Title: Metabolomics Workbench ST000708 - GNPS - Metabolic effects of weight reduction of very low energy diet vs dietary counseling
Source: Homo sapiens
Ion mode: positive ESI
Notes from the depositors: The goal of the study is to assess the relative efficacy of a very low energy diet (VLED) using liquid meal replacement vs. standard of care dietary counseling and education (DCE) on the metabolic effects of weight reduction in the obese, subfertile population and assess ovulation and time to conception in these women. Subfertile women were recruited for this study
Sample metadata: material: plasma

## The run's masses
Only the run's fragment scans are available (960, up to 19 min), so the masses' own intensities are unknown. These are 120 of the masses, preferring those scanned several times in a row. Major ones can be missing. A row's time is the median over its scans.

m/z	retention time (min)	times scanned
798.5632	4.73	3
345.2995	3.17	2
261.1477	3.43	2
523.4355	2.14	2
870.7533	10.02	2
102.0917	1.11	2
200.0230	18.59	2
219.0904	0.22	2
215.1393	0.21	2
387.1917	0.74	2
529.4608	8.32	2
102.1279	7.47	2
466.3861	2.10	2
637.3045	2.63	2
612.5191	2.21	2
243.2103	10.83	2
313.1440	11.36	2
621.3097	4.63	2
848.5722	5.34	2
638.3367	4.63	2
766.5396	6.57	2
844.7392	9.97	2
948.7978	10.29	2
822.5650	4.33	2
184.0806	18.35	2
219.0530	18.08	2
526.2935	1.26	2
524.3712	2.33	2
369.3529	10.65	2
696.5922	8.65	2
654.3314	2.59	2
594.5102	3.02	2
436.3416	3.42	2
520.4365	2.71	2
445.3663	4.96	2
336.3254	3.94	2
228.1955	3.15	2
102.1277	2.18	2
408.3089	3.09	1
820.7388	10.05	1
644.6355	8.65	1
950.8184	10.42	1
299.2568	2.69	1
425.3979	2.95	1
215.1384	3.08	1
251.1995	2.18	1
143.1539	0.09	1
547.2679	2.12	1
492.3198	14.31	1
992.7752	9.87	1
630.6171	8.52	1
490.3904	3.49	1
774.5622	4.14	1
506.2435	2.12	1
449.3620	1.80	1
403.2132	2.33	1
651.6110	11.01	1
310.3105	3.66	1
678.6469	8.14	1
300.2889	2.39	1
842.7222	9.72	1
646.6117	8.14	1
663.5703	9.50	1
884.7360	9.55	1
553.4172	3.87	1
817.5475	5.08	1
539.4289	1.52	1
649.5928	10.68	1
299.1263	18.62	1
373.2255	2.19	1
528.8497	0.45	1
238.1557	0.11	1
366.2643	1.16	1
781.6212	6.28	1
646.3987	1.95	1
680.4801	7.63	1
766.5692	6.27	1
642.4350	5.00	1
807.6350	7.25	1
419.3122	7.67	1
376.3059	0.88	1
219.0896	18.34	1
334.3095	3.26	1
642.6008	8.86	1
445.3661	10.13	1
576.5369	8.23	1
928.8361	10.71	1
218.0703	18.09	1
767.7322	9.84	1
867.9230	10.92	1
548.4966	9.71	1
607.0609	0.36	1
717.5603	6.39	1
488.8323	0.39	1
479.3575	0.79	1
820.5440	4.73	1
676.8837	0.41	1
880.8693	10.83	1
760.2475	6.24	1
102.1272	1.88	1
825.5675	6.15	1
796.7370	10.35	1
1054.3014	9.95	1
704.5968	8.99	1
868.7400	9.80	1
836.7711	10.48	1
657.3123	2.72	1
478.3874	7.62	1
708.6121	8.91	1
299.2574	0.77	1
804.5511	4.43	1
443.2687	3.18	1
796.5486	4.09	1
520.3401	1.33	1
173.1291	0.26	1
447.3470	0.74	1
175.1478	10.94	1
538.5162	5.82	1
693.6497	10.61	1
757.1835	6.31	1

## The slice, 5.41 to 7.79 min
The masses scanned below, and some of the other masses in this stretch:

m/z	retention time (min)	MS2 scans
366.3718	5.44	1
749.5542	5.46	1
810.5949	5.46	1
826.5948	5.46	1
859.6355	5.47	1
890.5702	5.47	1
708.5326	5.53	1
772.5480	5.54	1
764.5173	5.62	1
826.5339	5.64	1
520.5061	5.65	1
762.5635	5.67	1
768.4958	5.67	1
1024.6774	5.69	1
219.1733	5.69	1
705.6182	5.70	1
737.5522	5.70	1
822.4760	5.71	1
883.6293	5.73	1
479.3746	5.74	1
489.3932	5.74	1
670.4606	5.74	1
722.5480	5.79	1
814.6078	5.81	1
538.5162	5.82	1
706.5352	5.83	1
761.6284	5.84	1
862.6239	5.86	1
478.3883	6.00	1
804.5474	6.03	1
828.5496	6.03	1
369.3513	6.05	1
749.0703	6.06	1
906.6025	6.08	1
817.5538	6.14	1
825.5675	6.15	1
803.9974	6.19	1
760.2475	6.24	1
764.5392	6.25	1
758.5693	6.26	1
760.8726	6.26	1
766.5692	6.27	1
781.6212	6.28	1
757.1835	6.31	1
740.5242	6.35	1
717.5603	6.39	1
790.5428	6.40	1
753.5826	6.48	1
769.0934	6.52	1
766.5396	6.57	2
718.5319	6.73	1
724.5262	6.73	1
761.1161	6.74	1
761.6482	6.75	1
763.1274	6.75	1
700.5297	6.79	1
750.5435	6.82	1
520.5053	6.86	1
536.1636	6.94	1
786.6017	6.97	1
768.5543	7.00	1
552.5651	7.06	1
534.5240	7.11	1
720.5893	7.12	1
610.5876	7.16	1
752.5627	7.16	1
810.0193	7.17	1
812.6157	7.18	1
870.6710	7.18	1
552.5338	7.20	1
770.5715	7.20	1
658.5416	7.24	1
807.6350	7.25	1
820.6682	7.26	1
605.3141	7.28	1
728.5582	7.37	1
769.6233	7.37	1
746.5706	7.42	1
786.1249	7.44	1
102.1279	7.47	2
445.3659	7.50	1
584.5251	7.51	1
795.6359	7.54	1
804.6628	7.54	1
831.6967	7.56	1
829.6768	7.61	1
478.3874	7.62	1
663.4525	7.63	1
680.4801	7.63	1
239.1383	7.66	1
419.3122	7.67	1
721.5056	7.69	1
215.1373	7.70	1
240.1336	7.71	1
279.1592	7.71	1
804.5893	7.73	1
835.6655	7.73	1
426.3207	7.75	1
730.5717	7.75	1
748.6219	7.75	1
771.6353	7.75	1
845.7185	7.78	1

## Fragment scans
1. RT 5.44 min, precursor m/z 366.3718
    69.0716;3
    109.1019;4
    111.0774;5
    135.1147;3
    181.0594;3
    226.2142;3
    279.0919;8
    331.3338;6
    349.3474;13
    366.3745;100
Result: Likely the lipid FA 24:1 amide (C24H47NO, [M+H]+).

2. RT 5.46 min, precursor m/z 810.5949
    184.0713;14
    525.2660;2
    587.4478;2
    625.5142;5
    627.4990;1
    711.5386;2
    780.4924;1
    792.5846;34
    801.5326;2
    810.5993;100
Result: Likely the lipid PC 38:4 (C46H84NO8P, [M+H]+). This scan alone may not settle the call.
Peaks: 792.5846 C46H83NO7P+ loss of H2O | 810.5993 precursor

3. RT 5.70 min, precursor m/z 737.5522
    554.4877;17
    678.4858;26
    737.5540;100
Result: C40H79N2NaO6P+; most likely C40H79N2O6P as [M+Na]+. No structure assigned.
Peaks: 678.4858 C37H70NNaO6P+ loss of C3H9N | 737.5540 precursor

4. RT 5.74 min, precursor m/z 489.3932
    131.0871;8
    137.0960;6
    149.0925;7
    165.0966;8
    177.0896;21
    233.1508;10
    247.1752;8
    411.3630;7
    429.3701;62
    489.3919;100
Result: The ion is C31H53O4+. Class: Prenol lipids. This scan alone may not settle the call.
Peaks: 137.0960 C9H13O+ | 177.0896 C11H13O2+ | 411.3630 C29H47O+ loss of C2H6O3 | 429.3701 C29H49O2+ loss of C2H4O2 | 489.3919 precursor

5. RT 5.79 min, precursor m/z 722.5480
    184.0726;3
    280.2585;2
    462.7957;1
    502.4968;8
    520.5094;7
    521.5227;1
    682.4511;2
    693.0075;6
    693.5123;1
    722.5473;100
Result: Best ion formula, uncertain: C40H78NNaO6P+. Another ion of the same compound would help confirm this.
Peaks: 520.5094 C34H66NO2+ | 722.5473 precursor

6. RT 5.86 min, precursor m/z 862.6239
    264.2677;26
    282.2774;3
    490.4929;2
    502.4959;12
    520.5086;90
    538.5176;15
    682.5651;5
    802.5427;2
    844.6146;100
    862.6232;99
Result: A weak lead: Hex2Cer 34:1;O2, C46H87NO13, [M+H]+.
Peaks: 264.2677 C18H34N+ | 502.4959 C34H64NO+ | 520.5086 C34H66NO2+ | 538.5176 C34H68NO3+ | 682.5651 C40H76NO7+ | 844.6146 C46H86NO12+ loss of H2O | 862.6232 precursor

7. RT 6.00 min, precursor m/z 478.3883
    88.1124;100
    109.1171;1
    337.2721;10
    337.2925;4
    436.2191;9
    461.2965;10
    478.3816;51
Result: Candidate ion formulas, none certain: C29H52NO4+, score 0.53. If C29H52NO4+: assigned product ions: 337.2721 C21H37O3+, 88.1124 C5H14N+. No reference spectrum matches.

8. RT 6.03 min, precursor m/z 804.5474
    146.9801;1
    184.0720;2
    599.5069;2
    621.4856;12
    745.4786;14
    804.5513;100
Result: C44H80NNaO8P+; most likely C44H80NO8P as [M+Na]+. No structure assigned. Class: Glycerophospholipids.
Peaks: 745.4786 C41H71NaO8P+ loss of C3H9N | 804.5513 precursor

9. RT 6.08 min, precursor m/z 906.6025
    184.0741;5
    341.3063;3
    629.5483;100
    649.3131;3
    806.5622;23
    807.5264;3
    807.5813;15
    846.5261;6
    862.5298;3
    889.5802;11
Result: Best ion formula, uncertain: C47H89NO13P+.
Peaks: 629.5483 C41H73O4+ | 889.5802 C47H86O13P+ loss of NH3

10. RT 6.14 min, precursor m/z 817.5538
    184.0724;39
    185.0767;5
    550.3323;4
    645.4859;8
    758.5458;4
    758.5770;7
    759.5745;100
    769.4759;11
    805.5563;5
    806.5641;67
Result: Best ion formula, uncertain: C45H80NNaO8P+. What was isolated is the M+1 isotope of that ion.

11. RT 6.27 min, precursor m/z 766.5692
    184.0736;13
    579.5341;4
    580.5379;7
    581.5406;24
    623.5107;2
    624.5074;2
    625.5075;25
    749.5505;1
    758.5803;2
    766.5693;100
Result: Best ion formula, uncertain: C44H81NO7P+.
Peaks: 184.0736 C5H15NO4P+ | 579.5341 C37H71O4+ | 766.5693 precursor

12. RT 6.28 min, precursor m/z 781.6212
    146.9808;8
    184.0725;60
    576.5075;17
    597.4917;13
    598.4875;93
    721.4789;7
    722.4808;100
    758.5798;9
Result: The ion is C45H86N2O6P+.

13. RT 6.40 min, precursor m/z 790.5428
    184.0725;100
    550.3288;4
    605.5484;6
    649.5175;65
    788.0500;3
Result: Best ion formula, uncertain: C45H77NO8P+. Class: Glycerophospholipids.
Peaks: 184.0725 C5H15NO4P+ | 550.3288 C30H49NO6P+ | 605.5484 C39H73O4+ | 649.5175 C43H69O4+

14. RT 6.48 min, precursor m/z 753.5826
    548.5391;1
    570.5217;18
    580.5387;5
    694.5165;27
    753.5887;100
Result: C41H83N2NaO6P+; most likely C41H83N2O6P as [M+Na]+. No structure assigned. Class: Sphingolipids.
Peaks: 694.5165 C38H74NNaO6P+ loss of C3H9N | 753.5887 precursor

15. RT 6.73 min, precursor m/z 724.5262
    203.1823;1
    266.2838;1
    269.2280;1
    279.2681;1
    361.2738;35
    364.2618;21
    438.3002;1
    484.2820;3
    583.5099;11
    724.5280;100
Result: A weak lead: PE O-36:5, C41H74NO7P, [M+H]+.
Peaks: 361.2738 C23H37O3+ | 438.3002 C21H45NO6P+ | 484.2820 C25H43NO6P+ | 583.5099 C39H67O3+ | 724.5280 precursor

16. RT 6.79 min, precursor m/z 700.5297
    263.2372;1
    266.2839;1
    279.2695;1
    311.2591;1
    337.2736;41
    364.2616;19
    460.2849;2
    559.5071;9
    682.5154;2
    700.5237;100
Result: A weak lead: PE O-34:3, C39H74NO7P, [M+H]+.
Peaks: 337.2736 C21H37O3+ | 460.2849 C23H43NO6P+ | 559.5071 C37H67O3+ | 682.5154 C39H73NO6P+ loss of H2O | 700.5237 precursor

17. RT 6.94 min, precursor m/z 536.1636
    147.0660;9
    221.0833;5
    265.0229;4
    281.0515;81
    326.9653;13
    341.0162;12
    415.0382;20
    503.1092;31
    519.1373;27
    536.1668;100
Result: Likely siloxane background ion.

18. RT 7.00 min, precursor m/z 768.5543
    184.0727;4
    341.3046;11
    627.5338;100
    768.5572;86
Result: The ion is C43H79NO8P+. Class: Glycerophospholipids.
Peaks: 341.3046 C21H41O3+ | 627.5338 C41H71O4+ | 768.5572 precursor

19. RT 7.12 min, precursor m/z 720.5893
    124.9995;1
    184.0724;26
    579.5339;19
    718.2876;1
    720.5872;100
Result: C40H83NO7P+; most likely C40H82NO7P as [M+H]+. No structure assigned.
Peaks: 184.0724 C5H15NO4P+ | 579.5339 C37H71O4+ | 720.5872 precursor

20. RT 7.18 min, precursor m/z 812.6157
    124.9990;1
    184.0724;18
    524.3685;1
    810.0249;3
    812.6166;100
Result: C46H87NO8P+; most likely C46H86NO8P as [M+H]+. No structure assigned.
Peaks: 124.9990 C2H6O4P+ | 184.0724 C5H15NO4P+ | 524.3685 C26H55NO7P+ | 812.6166 precursor

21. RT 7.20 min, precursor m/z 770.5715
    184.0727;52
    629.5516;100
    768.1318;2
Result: The ion is C43H81NO8P+.
Peaks: 184.0727 C5H15NO4P+ | 629.5516 C41H73O4+

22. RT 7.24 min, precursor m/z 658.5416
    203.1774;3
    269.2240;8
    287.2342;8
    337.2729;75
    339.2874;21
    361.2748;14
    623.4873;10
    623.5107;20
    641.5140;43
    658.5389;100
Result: Best ion formula, uncertain: C41H72NO5+.
Peaks: 269.2240 C20H29+ | 337.2729 C21H37O3+ | 339.2874 C21H39O3+ | 361.2748 C23H37O3+ | 641.5140 C41H69O5+ loss of NH3 | 658.5389 precursor

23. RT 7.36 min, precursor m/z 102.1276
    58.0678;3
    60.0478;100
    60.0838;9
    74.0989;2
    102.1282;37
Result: Best ion formula, uncertain: C6H16N+. Some main peaks are unassigned, so the spectrum may be mixed.

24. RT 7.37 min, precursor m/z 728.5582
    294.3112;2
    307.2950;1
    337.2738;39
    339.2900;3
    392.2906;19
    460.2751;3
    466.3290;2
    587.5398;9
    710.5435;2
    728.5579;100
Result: A weak lead: PE O-36:3, C41H78NO7P, [M+H]+.
Peaks: 337.2738 C21H37O3+ | 339.2900 C21H39O3+ | 392.2906 C20H43NO4P+ | 466.3290 C23H49NO6P+ | 587.5398 C39H71O3+ | 710.5435 C41H77NO6P+ loss of H2O | 728.5579 precursor

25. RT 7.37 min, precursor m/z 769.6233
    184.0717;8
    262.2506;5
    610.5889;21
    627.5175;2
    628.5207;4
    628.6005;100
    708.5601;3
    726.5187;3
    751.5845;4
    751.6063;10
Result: The ion is C44H86N2O6P+.
Peaks: 184.0717 C5H15NO4P+ | 262.2506 C18H32N+ | 610.5889 C42H76NO+ | 628.6005 C42H78NO2+ | 751.6063 C44H84N2O5P+ loss of H2O

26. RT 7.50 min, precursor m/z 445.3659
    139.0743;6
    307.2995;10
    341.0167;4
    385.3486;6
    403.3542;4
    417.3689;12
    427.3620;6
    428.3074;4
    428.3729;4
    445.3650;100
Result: Best ion formula, uncertain: C29H49O3+. This scan alone may not settle the call.

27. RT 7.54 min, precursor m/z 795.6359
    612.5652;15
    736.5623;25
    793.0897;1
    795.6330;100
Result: C44H89N2NaO6P+; most likely C44H89N2O6P as [M+Na]+. No structure assigned. Class: Sphingolipids.
Peaks: 736.5623 C41H80NNaO6P+ loss of C3H9N | 795.6330 precursor

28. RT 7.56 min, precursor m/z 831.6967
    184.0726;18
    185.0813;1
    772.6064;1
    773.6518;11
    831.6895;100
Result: A weak lead: SM 42:1;O3, C47H95N2O7P, [M+H]+. This scan alone may not settle the call.
Peaks: 184.0726 C5H15NO4P+ | 773.6518 C44H90N2O6P+ loss of C3H6O | 831.6895 precursor

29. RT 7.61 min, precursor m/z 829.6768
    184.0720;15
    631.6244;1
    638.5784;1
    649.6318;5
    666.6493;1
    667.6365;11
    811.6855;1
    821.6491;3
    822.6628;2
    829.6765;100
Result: A weak lead: SM 42:2;O3, C47H93N2O7P, [M+H]+.
Peaks: 184.0720 C5H15NO4P+ | 649.6318 C46H81O+ | 829.6765 precursor

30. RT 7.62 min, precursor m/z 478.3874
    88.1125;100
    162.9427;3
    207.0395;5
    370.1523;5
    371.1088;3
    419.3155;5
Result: Best ion formula, uncertain: C29H52NO4+. This scan alone may not settle the call.
Peaks: 88.1125 C5H14N+ | 419.3155 C26H43O4+ loss of C3H9N

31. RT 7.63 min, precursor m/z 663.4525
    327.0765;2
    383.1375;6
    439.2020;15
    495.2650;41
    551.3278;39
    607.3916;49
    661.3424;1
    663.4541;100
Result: [M+H]+, C42H63O4P, c1(OP(=O)(Oc2ccc(C(C)(C)C)cc2C(C)(C)C)Oc2ccc(C(C)(C)C)cc2C(C)(C)C)ccc(C(C)(C)C)cc1C(C)(C)C, Tris(2,4-di-tert-butylphenyl)phosphate [level 2] Regioisomers cannot be ruled out by MS2.
Peaks: 383.1375 C22H24O4P+ | 439.2020 C26H32O4P+ | 495.2650 C30H40O4P+ | 551.3278 C34H48O4P+ | 607.3916 C38H56O4P+ loss of C4H8 | 663.4541 precursor

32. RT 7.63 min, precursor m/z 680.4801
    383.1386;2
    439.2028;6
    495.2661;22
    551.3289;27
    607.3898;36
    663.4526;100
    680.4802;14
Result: Comes out with scan 31, and the two masses fit one molecule, C42H63O4P, as [M+H]+ there and [M+NH4]+ here. Likely Tris(2,4-di-tert-butylphenyl)phosphate, CC(C)(C)c1ccc(OP(=O)(Oc2ccc(C(C)(C)C)cc2C(C)(C)C)Oc2ccc(C(C)(C)C)cc2C(C)(C)C)c(C(C)(C)C)c1 (C42H63O4P, [M+NH4]+).
Candidates for C42H63O4P [M+NH4]+, with the chance of each: Tris(2,4-di-tert-butylphenyl)phosphate, CC(C)(C)c1ccc(OP(=O)(Oc2ccc(C(C)(C)C)cc2C(C)(C)C)Oc2ccc(C(C)(C)C)cc2C(C)(C)C)c(C(C)(C)C)c1: 73% | tris(3,5-ditert-butylphenyl) phosphate, CC(C)(C)c1cc(OP(=O)(Oc2cc(C(C)(C)C)cc(C(C)(C)C)c2)Oc2cc(C(C)(C)C)cc(C(C)(C)C)c2)cc(C(C)(C)C)c1: 4% | other: 23%
Peaks: 439.2028 C26H32O4P+ | 495.2661 C30H40O4P+ | 551.3289 C34H48O4P+ | 607.3898 C38H56O4P+ loss of C4H11N | 663.4526 C42H64O4P+ loss of NH3 | 680.4802 precursor

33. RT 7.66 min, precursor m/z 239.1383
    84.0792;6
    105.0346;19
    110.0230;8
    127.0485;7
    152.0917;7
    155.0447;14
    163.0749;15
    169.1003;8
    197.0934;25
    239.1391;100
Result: By mass alone: 110.0230 C5H4NO2+. No formula scored well. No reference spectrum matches.

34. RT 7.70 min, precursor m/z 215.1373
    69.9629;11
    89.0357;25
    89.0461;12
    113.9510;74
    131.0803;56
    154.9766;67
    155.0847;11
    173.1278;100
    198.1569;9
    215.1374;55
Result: By mass alone: 131.0803 C5H11N2O2+. No formula scored well. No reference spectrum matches.

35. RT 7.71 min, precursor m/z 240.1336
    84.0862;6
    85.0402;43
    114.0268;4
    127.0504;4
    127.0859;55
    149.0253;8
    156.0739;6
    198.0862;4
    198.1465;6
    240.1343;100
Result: Best ion formula, uncertain: C11H18N3O3+.
Peaks: 85.0402 C3H5N2O+ | 127.0504 C5H7N2O2+ | 127.0859 C6H11N2O+ | 198.0862 C8H12N3O3+ loss of C3H6 | 240.1343 precursor

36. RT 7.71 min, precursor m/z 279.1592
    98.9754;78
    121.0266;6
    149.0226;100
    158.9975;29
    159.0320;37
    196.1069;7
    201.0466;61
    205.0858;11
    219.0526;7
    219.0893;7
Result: Reads as calcium adduct ion (CaC10H27N2O4+).

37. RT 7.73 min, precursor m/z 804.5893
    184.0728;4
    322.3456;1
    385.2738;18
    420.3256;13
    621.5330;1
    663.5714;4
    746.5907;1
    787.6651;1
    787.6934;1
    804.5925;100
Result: The ion is C47H83NO7P+.
Peaks: 184.0728 C5H15NO4P+ | 322.3456 C22H44N+ | 385.2738 C25H37O3+ | 663.5714 C45H75O3+ | 804.5925 precursor

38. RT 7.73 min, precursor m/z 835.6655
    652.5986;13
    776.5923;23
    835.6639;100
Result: [M+Na]+ of SM 42:2;O2, C47H93N2O6P.
Peaks: 776.5923 C44H84NNaO6P+ loss of C3H9N | 835.6639 precursor

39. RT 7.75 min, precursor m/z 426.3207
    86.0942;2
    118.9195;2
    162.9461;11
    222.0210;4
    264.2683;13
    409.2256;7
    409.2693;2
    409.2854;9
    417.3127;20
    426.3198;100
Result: Best ion formula, uncertain: C24H44NO5+. This scan alone may not settle the call.

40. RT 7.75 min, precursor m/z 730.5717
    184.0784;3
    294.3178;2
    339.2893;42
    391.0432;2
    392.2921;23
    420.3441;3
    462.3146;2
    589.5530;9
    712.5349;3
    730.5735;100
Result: The ion is C41H81NO7P+. Class: Glycerophospholipids.
Peaks: 339.2893 C21H39O3+ | 589.5530 C39H73O3+ | 730.5735 precursor

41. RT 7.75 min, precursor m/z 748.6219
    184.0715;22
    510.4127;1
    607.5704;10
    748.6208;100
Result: Best ion formula, uncertain: C42H87NO7P+.
Peaks: 748.6208 precursor

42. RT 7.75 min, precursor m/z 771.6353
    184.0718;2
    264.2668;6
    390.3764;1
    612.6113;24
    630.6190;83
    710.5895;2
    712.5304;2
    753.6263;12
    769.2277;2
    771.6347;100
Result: C44H88N2O6P+; most likely C44H87N2O6P as [M+H]+. No structure assigned.
Peaks: 264.2668 C18H34N+ | 630.6190 C42H80NO2+ | 753.6263 C44H86N2O5P+ loss of H2O | 771.6347 precursor

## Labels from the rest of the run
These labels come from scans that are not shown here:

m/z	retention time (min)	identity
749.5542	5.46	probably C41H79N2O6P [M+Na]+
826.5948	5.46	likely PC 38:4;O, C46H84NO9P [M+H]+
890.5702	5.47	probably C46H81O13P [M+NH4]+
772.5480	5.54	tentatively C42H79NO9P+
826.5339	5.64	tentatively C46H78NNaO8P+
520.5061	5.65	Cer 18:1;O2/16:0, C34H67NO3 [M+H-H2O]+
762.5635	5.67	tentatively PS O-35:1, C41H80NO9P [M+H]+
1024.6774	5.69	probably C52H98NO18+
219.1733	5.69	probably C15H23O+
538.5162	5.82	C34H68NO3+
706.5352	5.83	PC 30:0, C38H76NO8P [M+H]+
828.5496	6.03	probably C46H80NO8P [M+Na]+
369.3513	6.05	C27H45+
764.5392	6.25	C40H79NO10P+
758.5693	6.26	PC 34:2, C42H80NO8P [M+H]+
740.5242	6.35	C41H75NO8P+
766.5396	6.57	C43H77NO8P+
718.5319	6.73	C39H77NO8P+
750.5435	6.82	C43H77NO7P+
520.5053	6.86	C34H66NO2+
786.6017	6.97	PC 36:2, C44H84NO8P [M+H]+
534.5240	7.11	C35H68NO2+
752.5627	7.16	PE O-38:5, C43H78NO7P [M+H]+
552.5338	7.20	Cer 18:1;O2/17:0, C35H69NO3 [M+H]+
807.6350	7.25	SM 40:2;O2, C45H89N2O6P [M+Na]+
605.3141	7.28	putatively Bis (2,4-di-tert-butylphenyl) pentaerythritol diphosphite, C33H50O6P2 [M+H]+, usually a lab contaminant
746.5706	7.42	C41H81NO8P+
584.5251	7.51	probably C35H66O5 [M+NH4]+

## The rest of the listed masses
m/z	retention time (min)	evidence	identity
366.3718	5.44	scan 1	likely FA 24:1 amide, C24H47NO [M+H]+, usually a lab contaminant
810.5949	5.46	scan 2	likely PC 38:4, C46H84NO8P [M+H]+
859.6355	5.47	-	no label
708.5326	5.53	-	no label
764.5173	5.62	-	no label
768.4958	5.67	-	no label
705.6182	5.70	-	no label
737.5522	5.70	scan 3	probably C40H79N2O6P [M+Na]+
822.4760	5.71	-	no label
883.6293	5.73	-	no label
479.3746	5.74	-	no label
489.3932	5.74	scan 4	probably C31H53O4+
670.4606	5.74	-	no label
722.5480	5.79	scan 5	tentatively C40H78NNaO6P+
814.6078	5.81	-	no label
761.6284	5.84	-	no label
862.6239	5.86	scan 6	tentatively Hex2Cer 34:1;O2, C46H87NO13 [M+H]+
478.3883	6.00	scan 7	no label
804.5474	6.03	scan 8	probably C44H80NO8P [M+Na]+
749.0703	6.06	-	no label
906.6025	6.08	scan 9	tentatively C47H89NO13P+
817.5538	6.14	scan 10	perhaps an isotope peak of C45H80NNaO8P+
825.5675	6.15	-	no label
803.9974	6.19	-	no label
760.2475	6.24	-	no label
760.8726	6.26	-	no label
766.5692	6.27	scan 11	tentatively C44H81NO7P+
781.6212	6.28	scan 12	probably C45H86N2O6P+
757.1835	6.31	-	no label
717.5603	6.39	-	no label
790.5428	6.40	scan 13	tentatively C45H77NO8P+
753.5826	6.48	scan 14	probably C41H83N2O6P [M+Na]+
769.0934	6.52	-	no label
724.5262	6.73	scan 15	tentatively PE O-36:5, C41H74NO7P [M+H]+
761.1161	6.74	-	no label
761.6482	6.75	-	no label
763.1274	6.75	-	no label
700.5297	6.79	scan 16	tentatively PE O-34:3, C39H74NO7P [M+H]+
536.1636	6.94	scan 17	probably a siloxane background ion
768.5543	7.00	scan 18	C43H79NO8P+
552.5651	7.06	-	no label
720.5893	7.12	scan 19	probably C40H82NO7P [M+H]+
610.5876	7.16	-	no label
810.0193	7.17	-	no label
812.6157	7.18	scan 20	probably C46H86NO8P [M+H]+
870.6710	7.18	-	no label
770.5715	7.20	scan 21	C43H81NO8P+
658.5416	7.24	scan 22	tentatively C41H72NO5+
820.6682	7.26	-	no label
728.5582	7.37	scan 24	tentatively PE O-36:3, C41H78NO7P [M+H]+
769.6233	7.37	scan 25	C44H86N2O6P+
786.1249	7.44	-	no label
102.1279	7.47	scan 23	tentatively C6H16N+ (the spectrum may be mixed)
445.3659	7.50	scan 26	tentatively C29H49O3+
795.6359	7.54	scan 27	probably C44H89N2O6P [M+Na]+
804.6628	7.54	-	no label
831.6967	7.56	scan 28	tentatively SM 42:1;O3, C47H95N2O7P [M+H]+
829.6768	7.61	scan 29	tentatively SM 42:2;O3, C47H93N2O7P [M+H]+
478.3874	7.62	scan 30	tentatively C29H52NO4+
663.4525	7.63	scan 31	putatively Tris(2,4-di-tert-butylphenyl)phosphate, C42H63O4P [M+H]+, usually a lab contaminant
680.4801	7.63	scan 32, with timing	probably [M+NH4]+ of the molecule that gives 663.4525 (putatively Tris(2,4-di-tert-butylphenyl)phosphate), usually a lab contaminant
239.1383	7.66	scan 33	no label
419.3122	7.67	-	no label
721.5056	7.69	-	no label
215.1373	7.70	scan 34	no label
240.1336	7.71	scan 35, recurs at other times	tentatively C11H18N3O3+ (perhaps background, or a peak's tail)
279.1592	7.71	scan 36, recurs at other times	probably a calcium adduct ion (perhaps background, or a peak's tail)
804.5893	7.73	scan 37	C47H83NO7P+
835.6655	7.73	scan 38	SM 42:2;O2, C47H93N2O6P [M+Na]+
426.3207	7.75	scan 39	tentatively C24H44NO5+
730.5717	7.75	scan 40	C41H81NO7P+
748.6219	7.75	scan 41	tentatively C42H87NO7P+
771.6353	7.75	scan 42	probably C44H87N2O6P [M+H]+
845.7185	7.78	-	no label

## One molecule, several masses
- At 7.63 min, 2 masses probably come from one molecule, putatively Tris(2,4-di-tert-butylphenyl)phosphate (C42H63O4P), usually a lab contaminant: 663.4525 [M+H]+ and 680.4801 [M+NH4]+.